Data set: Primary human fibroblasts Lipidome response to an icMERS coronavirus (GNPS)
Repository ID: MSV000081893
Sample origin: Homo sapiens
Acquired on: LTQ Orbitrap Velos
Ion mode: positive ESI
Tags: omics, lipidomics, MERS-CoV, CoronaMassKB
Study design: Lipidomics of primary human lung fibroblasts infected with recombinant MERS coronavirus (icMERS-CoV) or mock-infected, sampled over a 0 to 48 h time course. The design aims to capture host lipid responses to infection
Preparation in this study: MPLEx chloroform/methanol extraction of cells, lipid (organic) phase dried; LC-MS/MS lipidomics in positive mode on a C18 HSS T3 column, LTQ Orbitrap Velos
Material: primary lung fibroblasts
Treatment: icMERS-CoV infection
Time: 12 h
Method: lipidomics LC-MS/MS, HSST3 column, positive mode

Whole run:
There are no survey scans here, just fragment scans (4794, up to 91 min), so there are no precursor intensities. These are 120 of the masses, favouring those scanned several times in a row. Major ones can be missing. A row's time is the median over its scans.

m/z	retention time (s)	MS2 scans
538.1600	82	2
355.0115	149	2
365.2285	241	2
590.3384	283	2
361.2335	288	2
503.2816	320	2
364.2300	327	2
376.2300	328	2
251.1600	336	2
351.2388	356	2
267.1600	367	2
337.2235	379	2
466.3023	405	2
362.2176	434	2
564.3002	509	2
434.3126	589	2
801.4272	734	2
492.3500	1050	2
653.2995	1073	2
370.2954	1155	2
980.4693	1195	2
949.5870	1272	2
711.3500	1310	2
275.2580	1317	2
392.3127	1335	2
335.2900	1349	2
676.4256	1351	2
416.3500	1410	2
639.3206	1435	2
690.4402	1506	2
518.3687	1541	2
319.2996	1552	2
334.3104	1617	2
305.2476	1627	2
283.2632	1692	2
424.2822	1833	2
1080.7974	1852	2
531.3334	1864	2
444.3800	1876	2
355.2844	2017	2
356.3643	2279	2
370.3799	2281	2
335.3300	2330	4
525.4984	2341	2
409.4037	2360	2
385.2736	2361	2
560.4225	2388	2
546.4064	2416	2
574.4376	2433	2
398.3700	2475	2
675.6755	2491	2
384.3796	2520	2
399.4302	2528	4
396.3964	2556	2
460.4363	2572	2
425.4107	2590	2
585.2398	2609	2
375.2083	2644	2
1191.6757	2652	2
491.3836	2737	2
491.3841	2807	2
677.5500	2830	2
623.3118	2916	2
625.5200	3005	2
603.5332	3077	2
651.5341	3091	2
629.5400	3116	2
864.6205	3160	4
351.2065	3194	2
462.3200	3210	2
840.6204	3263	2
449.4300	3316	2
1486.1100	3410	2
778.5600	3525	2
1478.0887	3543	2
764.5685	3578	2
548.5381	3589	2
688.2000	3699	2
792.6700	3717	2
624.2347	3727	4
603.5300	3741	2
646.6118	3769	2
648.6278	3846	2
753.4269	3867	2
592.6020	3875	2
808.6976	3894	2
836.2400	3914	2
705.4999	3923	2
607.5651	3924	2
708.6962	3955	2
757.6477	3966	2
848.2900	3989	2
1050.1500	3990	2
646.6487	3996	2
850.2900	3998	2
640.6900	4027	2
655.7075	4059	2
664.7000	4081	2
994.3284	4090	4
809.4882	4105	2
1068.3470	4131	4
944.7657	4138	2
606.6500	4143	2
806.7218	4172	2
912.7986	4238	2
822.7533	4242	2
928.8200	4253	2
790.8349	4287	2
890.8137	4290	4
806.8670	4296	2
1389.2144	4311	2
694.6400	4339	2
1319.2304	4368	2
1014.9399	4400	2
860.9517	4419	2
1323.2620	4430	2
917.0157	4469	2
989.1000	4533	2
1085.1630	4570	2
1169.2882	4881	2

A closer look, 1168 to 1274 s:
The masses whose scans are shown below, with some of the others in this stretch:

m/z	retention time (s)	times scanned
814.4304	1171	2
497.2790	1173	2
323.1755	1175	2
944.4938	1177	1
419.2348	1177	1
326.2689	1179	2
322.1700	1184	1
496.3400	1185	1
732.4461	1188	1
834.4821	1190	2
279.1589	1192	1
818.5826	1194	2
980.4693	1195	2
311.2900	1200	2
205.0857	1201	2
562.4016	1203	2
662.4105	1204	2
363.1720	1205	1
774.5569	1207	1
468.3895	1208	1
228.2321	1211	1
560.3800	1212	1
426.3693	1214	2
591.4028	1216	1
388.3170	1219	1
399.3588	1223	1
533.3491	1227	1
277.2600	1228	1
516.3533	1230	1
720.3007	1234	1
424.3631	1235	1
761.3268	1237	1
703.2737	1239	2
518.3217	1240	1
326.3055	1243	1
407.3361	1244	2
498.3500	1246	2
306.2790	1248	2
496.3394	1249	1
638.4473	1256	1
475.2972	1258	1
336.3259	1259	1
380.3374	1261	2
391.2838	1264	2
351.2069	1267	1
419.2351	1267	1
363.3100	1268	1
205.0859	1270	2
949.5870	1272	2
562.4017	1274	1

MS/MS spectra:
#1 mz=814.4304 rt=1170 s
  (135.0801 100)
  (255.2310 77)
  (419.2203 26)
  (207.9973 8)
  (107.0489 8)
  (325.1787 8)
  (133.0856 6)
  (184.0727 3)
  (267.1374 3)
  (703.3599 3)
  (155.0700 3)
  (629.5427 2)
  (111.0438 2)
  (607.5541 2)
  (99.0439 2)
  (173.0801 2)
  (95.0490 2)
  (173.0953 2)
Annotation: [M+NH4]+ of C51H56O8; a weak lead is CC(C)(c1ccc(O)cc1)c1ccc(OCC(O)COc2ccc(C(C)(C)c3ccc(OCC(O)COc4ccc(C(C)(C)c5ccc(O)cc5)cc4)cc3)cc2)cc1 or something close to it. (p = 0.52).
Annotated peaks: 107.0489 C7H7O+ | 135.0801 C9H11O+ | 255.2310 C16H31O2+ | 325.1787 C21H25O3+ | 419.2203 C27H31O4+
Possible structures for C51H56O8 [M+NH4]+ (probability): CC(C)(c1ccc(O)cc1)c1ccc(OCC(O)COc2ccc(C(C)(C)c3ccc(OCC(O)COc4ccc(C(C)(C)c5ccc(O)cc5)cc4)cc3)cc2)cc1 (0.35) | not listed (0.65)

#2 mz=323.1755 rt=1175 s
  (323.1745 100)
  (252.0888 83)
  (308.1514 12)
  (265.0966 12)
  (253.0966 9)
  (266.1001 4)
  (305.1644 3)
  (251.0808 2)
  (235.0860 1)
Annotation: [M+H]+ of C20H22N2O2; a weak lead is 1-(methylamino)-4-(pentylamino)anthracene-9,10-dione, CCCCCNc1ccc(NC)c2c1C(=O)c1ccccc1C2=O or something close to it. (p = 0.52). Likely class: Anthracenes.
Annotated peaks: 252.0888 C15H12N2O2+• | 253.0966 C15H13N2O2+ (loss of C5H10) | 265.0966 C16H13N2O2+ (loss of C4H10) | 305.1644 C20H21N2O+ (loss of H2O) | 308.1514 C19H20N2O2+• | 323.1745 precursor

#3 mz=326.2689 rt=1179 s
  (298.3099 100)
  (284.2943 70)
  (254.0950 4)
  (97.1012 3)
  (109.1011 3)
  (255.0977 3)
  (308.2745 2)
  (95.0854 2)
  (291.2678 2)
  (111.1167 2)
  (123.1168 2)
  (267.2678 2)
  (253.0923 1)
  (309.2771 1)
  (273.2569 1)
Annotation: Tentative composition C19H36NO3+. This spectrum alone may not be enough to confirm it.

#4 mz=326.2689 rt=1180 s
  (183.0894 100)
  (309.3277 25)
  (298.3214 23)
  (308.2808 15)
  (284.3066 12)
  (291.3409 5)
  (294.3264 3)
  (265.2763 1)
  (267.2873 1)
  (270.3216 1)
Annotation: Formula candidates: C19H36NO3+ 0.12. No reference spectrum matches.

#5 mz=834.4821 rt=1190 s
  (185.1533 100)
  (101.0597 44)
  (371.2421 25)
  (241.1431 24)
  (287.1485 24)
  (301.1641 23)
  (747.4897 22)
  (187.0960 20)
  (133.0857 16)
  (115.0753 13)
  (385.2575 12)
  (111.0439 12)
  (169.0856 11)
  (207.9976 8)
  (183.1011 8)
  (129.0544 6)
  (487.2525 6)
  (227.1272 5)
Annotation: Tentative composition C41H72NO16+. (p = 0.63).
Annotated peaks: 101.0597 C5H9O2+ | 111.0439 C6H7O2+ | 115.0753 C6H11O2+ | 129.0544 C6H9O3+ | 133.0857 C6H13O3+ | 169.0856 C9H13O3+ | 183.1011 C10H15O3+ | 185.1533 C11H21O2+ | 187.0960 C9H15O4+ | 227.1272 C12H19O4+ | 241.1431 C13H21O4+ | 287.1485 C14H23O6+ | 301.1641 C15H25O6+ | 371.2421 C20H35O6+ | 385.2575 C21H37O6+ | 487.2525 C24H39O10+ | 747.4897 C39H71O13+ (loss of C2HNO3)

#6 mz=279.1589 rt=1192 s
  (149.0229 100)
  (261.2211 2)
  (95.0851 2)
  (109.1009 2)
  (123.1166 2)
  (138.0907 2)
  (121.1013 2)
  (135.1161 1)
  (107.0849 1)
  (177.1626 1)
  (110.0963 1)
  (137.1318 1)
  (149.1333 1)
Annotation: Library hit: Dibutyl phthalate; C16H22O4; [M+H]+; CCCCOC(=O)c1ccccc1C(=O)OCCCC. Regioisomers cannot be ruled out by MS2.
Annotated peaks: 95.0851 C7H11+ (loss of C9H12O4) | 109.1009 C8H13+ (loss of C8H10O4) | 121.1013 C9H13+ (loss of C7H10O4) | 123.1166 C9H15+ (loss of C7H8O4) | 135.1161 C10H15+ (loss of C6H8O4) | 137.1318 C10H17+ (loss of C6H6O4) | 149.0229 C8H5O3+ (loss of C8H18O)

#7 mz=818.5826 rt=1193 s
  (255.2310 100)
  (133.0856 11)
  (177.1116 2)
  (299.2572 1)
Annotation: [M+NH4]+ of C40H80O15; a weak lead is CCCCCCCCCCCCCC(=O)OCCOCCOCCOCCOCCOCCOCCOCCOCCOCCOCCOCCOCCO or something close to it. (p = 0.52).
Annotated peaks: 133.0856 C6H13O3+ | 255.2310 C16H31O2+
Possible structures for C40H80O15 [M+NH4]+ (probability): CCCCCCCCCCCCCC(=O)OCCOCCOCCOCCOCCOCCOCCOCCOCCOCCOCCOCCOCCO (0.45) | not listed (0.55)

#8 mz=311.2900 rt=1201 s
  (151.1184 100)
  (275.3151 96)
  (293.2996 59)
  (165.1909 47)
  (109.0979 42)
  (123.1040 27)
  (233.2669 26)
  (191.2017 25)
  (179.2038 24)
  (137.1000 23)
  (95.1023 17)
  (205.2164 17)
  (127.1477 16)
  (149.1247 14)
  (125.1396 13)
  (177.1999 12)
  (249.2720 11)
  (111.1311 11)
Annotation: Neutral losses: HCl to 275.3151. No formula scored well. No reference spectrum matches.

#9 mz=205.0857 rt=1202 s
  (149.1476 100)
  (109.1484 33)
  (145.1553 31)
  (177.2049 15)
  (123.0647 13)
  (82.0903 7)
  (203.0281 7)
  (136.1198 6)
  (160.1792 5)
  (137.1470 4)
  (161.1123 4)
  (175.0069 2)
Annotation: Composition C12H13O3+; not identified further. This scan alone may not settle the call. Much of the strong signal is not assigned to this ion.

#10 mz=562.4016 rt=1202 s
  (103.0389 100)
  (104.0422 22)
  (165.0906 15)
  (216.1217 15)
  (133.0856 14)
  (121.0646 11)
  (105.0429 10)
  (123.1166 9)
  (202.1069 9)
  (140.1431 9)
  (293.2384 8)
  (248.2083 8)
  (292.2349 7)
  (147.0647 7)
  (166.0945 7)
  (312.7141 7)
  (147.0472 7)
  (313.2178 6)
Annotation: Small ions: 140.1431 C9H18N+, 123.1166 C9H15+, 103.0389 C4H7O3+. No formula scored well. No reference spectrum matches.

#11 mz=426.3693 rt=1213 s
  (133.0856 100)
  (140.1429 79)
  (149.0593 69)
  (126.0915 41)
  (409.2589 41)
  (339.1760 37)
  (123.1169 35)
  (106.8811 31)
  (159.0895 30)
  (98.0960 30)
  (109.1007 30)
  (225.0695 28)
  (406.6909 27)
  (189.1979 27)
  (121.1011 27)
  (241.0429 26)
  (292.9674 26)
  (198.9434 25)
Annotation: Small ions: 140.1429 C9H18N+, 123.1169 C9H15+, 121.1011 C9H13+, 109.1007 C8H13+, 98.0960 C6H12N+. No formula scored well. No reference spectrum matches.

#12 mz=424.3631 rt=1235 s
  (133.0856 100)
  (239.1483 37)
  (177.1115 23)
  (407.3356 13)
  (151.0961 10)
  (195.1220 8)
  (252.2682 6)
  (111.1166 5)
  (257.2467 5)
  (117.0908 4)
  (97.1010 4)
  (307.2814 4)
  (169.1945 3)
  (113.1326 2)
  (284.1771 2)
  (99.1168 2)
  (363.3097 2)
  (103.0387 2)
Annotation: [M+NH4]+ of C22H46O6: Laureth-5, CCCCCCCCCCCCOCCOCCOCCOCCOCCO, or an isomer much like it. (p = 0.93).
Annotated peaks: 97.1010 C7H13+ | 111.1166 C8H15+ | 117.0908 C6H13O2+ | 151.0961 C6H15O4+ | 195.1220 C8H19O5+ | 239.1483 C10H23O6+ (loss of C12H27N) | 407.3356 C22H47O6+ (loss of NH3)
Possible structures for C22H46O6 [M+NH4]+ (probability): Laureth-5, CCCCCCCCCCCCOCCOCCOCCOCCOCCO (0.38) | not listed (0.62)

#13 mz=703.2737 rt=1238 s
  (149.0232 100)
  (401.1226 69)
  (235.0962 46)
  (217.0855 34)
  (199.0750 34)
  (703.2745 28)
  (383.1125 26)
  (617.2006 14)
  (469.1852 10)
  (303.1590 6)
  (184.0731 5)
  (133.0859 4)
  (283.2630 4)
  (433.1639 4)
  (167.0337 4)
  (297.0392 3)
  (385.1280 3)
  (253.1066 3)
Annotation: Formula candidates: C39H43O12+ 0.16. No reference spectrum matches.

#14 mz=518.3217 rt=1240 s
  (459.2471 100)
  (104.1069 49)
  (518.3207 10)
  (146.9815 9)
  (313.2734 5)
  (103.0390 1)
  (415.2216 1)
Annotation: Lipid LPC 16:0 (C24H50NO7P, [M+Na]+); chains and positions are not fixed. (p = 0.97).
Annotated peaks: 104.1069 C5H14NO+ | 146.9815 C2H5NaO4P+ | 313.2734 C19H37O3+ | 459.2471 C21H41NaO7P+ (loss of C3H9N) | 518.3207 precursor

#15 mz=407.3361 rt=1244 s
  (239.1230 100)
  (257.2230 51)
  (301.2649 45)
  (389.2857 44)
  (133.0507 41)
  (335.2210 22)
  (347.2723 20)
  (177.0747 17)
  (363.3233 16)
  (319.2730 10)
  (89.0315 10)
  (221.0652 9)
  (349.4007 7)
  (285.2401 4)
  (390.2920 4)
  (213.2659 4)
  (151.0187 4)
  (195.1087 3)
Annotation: Composition C22H47O6+; not identified further. This scan alone may not settle the call. Much of the strong signal is not assigned to this ion.

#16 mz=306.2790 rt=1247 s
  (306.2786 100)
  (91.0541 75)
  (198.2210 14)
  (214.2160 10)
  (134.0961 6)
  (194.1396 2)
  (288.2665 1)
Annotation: Ion C20H36NO+, likely [M]+ of C20H36NO; structure open. (p = 0.81). Likely class: Benzene and substituted derivatives.
Annotated peaks: 91.0541 C7H7+ | 134.0961 C9H12N+ (loss of C11H24O) | 198.2210 C13H28N+ (loss of C7H8O) | 214.2160 C13H28NO+ (loss of C7H8) | 306.2786 precursor
Possible structures for C20H36NO [M]+ (probability): CCCCCCCCCCCC[N+](C)(O)Cc1ccccc1 (in silico) (0.07) | C[N+](C)(CCCCCCCCCCCO)Cc1ccccc1 (in silico) (0.06) | not listed (0.87)

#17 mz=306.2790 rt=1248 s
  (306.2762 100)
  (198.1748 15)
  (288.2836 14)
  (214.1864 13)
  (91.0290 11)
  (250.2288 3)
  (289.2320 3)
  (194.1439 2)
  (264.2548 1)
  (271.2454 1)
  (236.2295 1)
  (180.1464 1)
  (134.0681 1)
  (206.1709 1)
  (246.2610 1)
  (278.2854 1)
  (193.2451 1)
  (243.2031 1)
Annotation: Composition C20H36NO+; not identified further. This scan alone may not settle the call.

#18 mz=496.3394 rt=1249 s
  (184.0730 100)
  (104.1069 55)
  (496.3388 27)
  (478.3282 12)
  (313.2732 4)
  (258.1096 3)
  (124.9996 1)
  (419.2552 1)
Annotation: LPC 16:0, C24H50NO7P, [M+H]+; lysophosphatidylcholine by its class-specific fragments.
Annotated peaks: 104.1069 C5H14NO+ | 184.0730 C5H15NO4P+ | 478.3282 C24H49NO6P+ (loss of H2O) | 496.3388 precursor

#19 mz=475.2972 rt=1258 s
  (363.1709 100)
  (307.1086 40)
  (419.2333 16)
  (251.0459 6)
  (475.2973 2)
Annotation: Ion C28H44O4P+, likely [M+H]+ of C28H43O4P; structure open. (p = 0.99). Likely class: Organic phosphoric acids and derivatives.
Annotated peaks: 251.0459 C12H12O4P+ | 307.1086 C16H20O4P+ (loss of C12H24) | 363.1709 C20H28O4P+ (loss of C8H16) | 419.2333 C24H36O4P+ (loss of C4H8) | 475.2973 precursor
Possible structures for C28H43O4P [M+H]+ (probability): bis(2,4-ditert-butylphenyl) hydrogen phosphate, CC(C)(C)c1ccc(OP(=O)(O)Oc2ccc(C(C)(C)C)cc2C(C)(C)C)c(C(C)(C)C)c1 (0.56) | not listed (0.44)

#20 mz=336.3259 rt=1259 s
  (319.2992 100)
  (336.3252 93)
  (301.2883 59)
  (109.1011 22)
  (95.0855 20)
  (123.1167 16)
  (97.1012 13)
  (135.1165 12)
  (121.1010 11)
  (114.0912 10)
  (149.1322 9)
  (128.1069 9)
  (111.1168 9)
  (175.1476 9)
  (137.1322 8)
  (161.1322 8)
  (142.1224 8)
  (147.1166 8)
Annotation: Composition C22H42NO+; not identified further. (p = 0.98).
Annotated peaks: 95.0855 C7H11+ | 97.1012 C7H13+ | 109.1011 C8H13+ | 111.1168 C8H15+ | 114.0912 C6H12NO+ | 121.1010 C9H13+ | 123.1167 C9H15+ | 128.1069 C7H14NO+ | 135.1165 C10H15+ | 137.1322 C10H17+ (loss of C12H25NO) | 142.1224 C8H16NO+ (loss of C14H26) | 147.1166 C11H15+ | 149.1322 C11H17+ (loss of C11H25NO) | 161.1322 C12H17+ | 175.1476 C13H19+ | 301.2883 C22H37+ (loss of H2O + NH3) | 319.2992 C22H39O+ (loss of NH3) | 336.3252 precursor

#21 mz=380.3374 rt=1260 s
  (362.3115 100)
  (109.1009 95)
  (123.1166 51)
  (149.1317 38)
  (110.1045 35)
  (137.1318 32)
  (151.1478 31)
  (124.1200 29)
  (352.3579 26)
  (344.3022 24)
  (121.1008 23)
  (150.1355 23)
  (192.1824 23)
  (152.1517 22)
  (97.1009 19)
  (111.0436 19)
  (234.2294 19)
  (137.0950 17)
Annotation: Tentative composition C20H46NO5+. Another ion of the same compound would help confirm this.

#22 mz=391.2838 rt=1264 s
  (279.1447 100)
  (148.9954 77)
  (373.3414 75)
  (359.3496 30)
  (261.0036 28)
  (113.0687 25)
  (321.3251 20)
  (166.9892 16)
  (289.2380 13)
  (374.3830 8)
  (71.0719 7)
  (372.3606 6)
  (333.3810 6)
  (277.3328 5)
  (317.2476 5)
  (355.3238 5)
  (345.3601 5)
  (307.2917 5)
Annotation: Tentative composition C24H39O4+. This scan alone may not settle the call. Much of the strong signal is not assigned to this ion.

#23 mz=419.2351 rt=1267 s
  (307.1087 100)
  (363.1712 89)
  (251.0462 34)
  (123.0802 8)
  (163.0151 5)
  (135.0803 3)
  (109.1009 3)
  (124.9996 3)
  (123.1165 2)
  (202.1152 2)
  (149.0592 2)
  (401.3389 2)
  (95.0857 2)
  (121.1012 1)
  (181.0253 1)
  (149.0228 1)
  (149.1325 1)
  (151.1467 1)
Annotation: Ion C24H36O4P+, likely [M+H]+ of C24H35O4P; structure open. (p = 0.96).
Annotated peaks: 123.0802 C8H11O+ | 163.0151 C5H8O4P+ | 251.0462 C12H12O4P+ (loss of C12H24) | 307.1087 C16H20O4P+ (loss of C8H16) | 363.1712 C20H28O4P+ (loss of C4H8)

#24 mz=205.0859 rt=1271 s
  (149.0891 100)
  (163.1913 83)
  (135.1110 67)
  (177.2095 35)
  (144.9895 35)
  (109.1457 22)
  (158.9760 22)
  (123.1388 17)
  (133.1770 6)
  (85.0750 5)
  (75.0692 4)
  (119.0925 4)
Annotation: Composition C12H13O3+; not identified further. This scan alone may not settle the call. Much of the strong signal is not assigned to this ion.

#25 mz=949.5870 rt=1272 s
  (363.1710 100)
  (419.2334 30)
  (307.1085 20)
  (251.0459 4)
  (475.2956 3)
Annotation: Tentative composition C56H87O8P2+. (p = 0.68)

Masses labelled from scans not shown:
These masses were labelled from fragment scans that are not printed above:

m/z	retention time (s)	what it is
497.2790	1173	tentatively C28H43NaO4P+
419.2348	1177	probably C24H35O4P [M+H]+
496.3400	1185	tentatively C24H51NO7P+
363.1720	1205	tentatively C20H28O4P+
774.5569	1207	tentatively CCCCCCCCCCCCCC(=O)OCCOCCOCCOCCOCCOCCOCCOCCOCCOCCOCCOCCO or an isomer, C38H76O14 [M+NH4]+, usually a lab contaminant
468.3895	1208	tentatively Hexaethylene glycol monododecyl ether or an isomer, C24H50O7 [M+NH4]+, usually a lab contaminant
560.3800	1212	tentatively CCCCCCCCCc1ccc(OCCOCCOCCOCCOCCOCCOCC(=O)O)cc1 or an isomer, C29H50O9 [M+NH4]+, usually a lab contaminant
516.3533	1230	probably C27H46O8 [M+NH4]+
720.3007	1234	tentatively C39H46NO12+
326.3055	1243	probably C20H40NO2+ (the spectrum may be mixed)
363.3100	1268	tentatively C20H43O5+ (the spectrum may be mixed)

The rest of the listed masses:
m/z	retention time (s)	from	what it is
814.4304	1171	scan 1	tentatively CC(C)(c1ccc(O)cc1)c1ccc(OCC(O)COc2ccc(C(C)(C)c3ccc(OCC(O)COc4ccc(C(C)(C)c5ccc(O)cc5)cc4)cc3)cc2)cc1 or an isomer, C51H56O8 [M+NH4]+, usually a lab contaminant
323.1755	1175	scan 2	tentatively 1-(methylamino)-4-(pentylamino)anthracene-9,10-dione or an isomer, C20H22N2O2 [M+H]+
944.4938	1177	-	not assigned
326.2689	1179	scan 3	tentatively C19H36NO3+
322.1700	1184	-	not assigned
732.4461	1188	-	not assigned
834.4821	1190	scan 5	tentatively C41H72NO16+
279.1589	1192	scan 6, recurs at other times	putatively Dibutyl phthalate or an isomer, C16H22O4 [M+H]+, usually a lab contaminant (perhaps background, or a peak's tail)
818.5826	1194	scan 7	tentatively CCCCCCCCCCCCCC(=O)OCCOCCOCCOCCOCCOCCOCCOCCOCCOCCOCCOCCOCCO or an isomer, C40H80O15 [M+NH4]+, usually a lab contaminant
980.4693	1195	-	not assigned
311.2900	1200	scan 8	not assigned
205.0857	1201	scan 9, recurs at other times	probably C12H13O3+ (the spectrum may be mixed) (perhaps background, or a peak's tail)
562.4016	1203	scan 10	not assigned
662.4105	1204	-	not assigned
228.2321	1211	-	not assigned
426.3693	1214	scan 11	not assigned
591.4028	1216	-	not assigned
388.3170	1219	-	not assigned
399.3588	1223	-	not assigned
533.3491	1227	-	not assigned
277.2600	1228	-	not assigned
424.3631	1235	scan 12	Laureth-5 or an isomer, C22H46O6 [M+NH4]+, usually a lab contaminant
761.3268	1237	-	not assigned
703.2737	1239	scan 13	not assigned
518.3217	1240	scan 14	LPC 16:0, C24H50NO7P [M+Na]+
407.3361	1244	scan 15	probably C22H47O6+ (the spectrum may be mixed)
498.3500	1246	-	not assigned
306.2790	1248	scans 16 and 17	probably C20H36NO [M]+
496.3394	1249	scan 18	LPC 16:0, C24H50NO7P [M+H]+
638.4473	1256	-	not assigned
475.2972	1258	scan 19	probably C28H43O4P [M+H]+
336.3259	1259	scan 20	C22H42NO+
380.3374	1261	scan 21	tentatively C20H46NO5+
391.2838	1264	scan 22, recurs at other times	tentatively C24H39O4+ (the spectrum may be mixed) (perhaps background, or a peak's tail)
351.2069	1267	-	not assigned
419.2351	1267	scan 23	probably C24H35O4P [M+H]+
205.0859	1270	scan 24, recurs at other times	probably C12H13O3+ (the spectrum may be mixed) (perhaps background, or a peak's tail)
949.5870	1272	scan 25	tentatively C56H87O8P2+
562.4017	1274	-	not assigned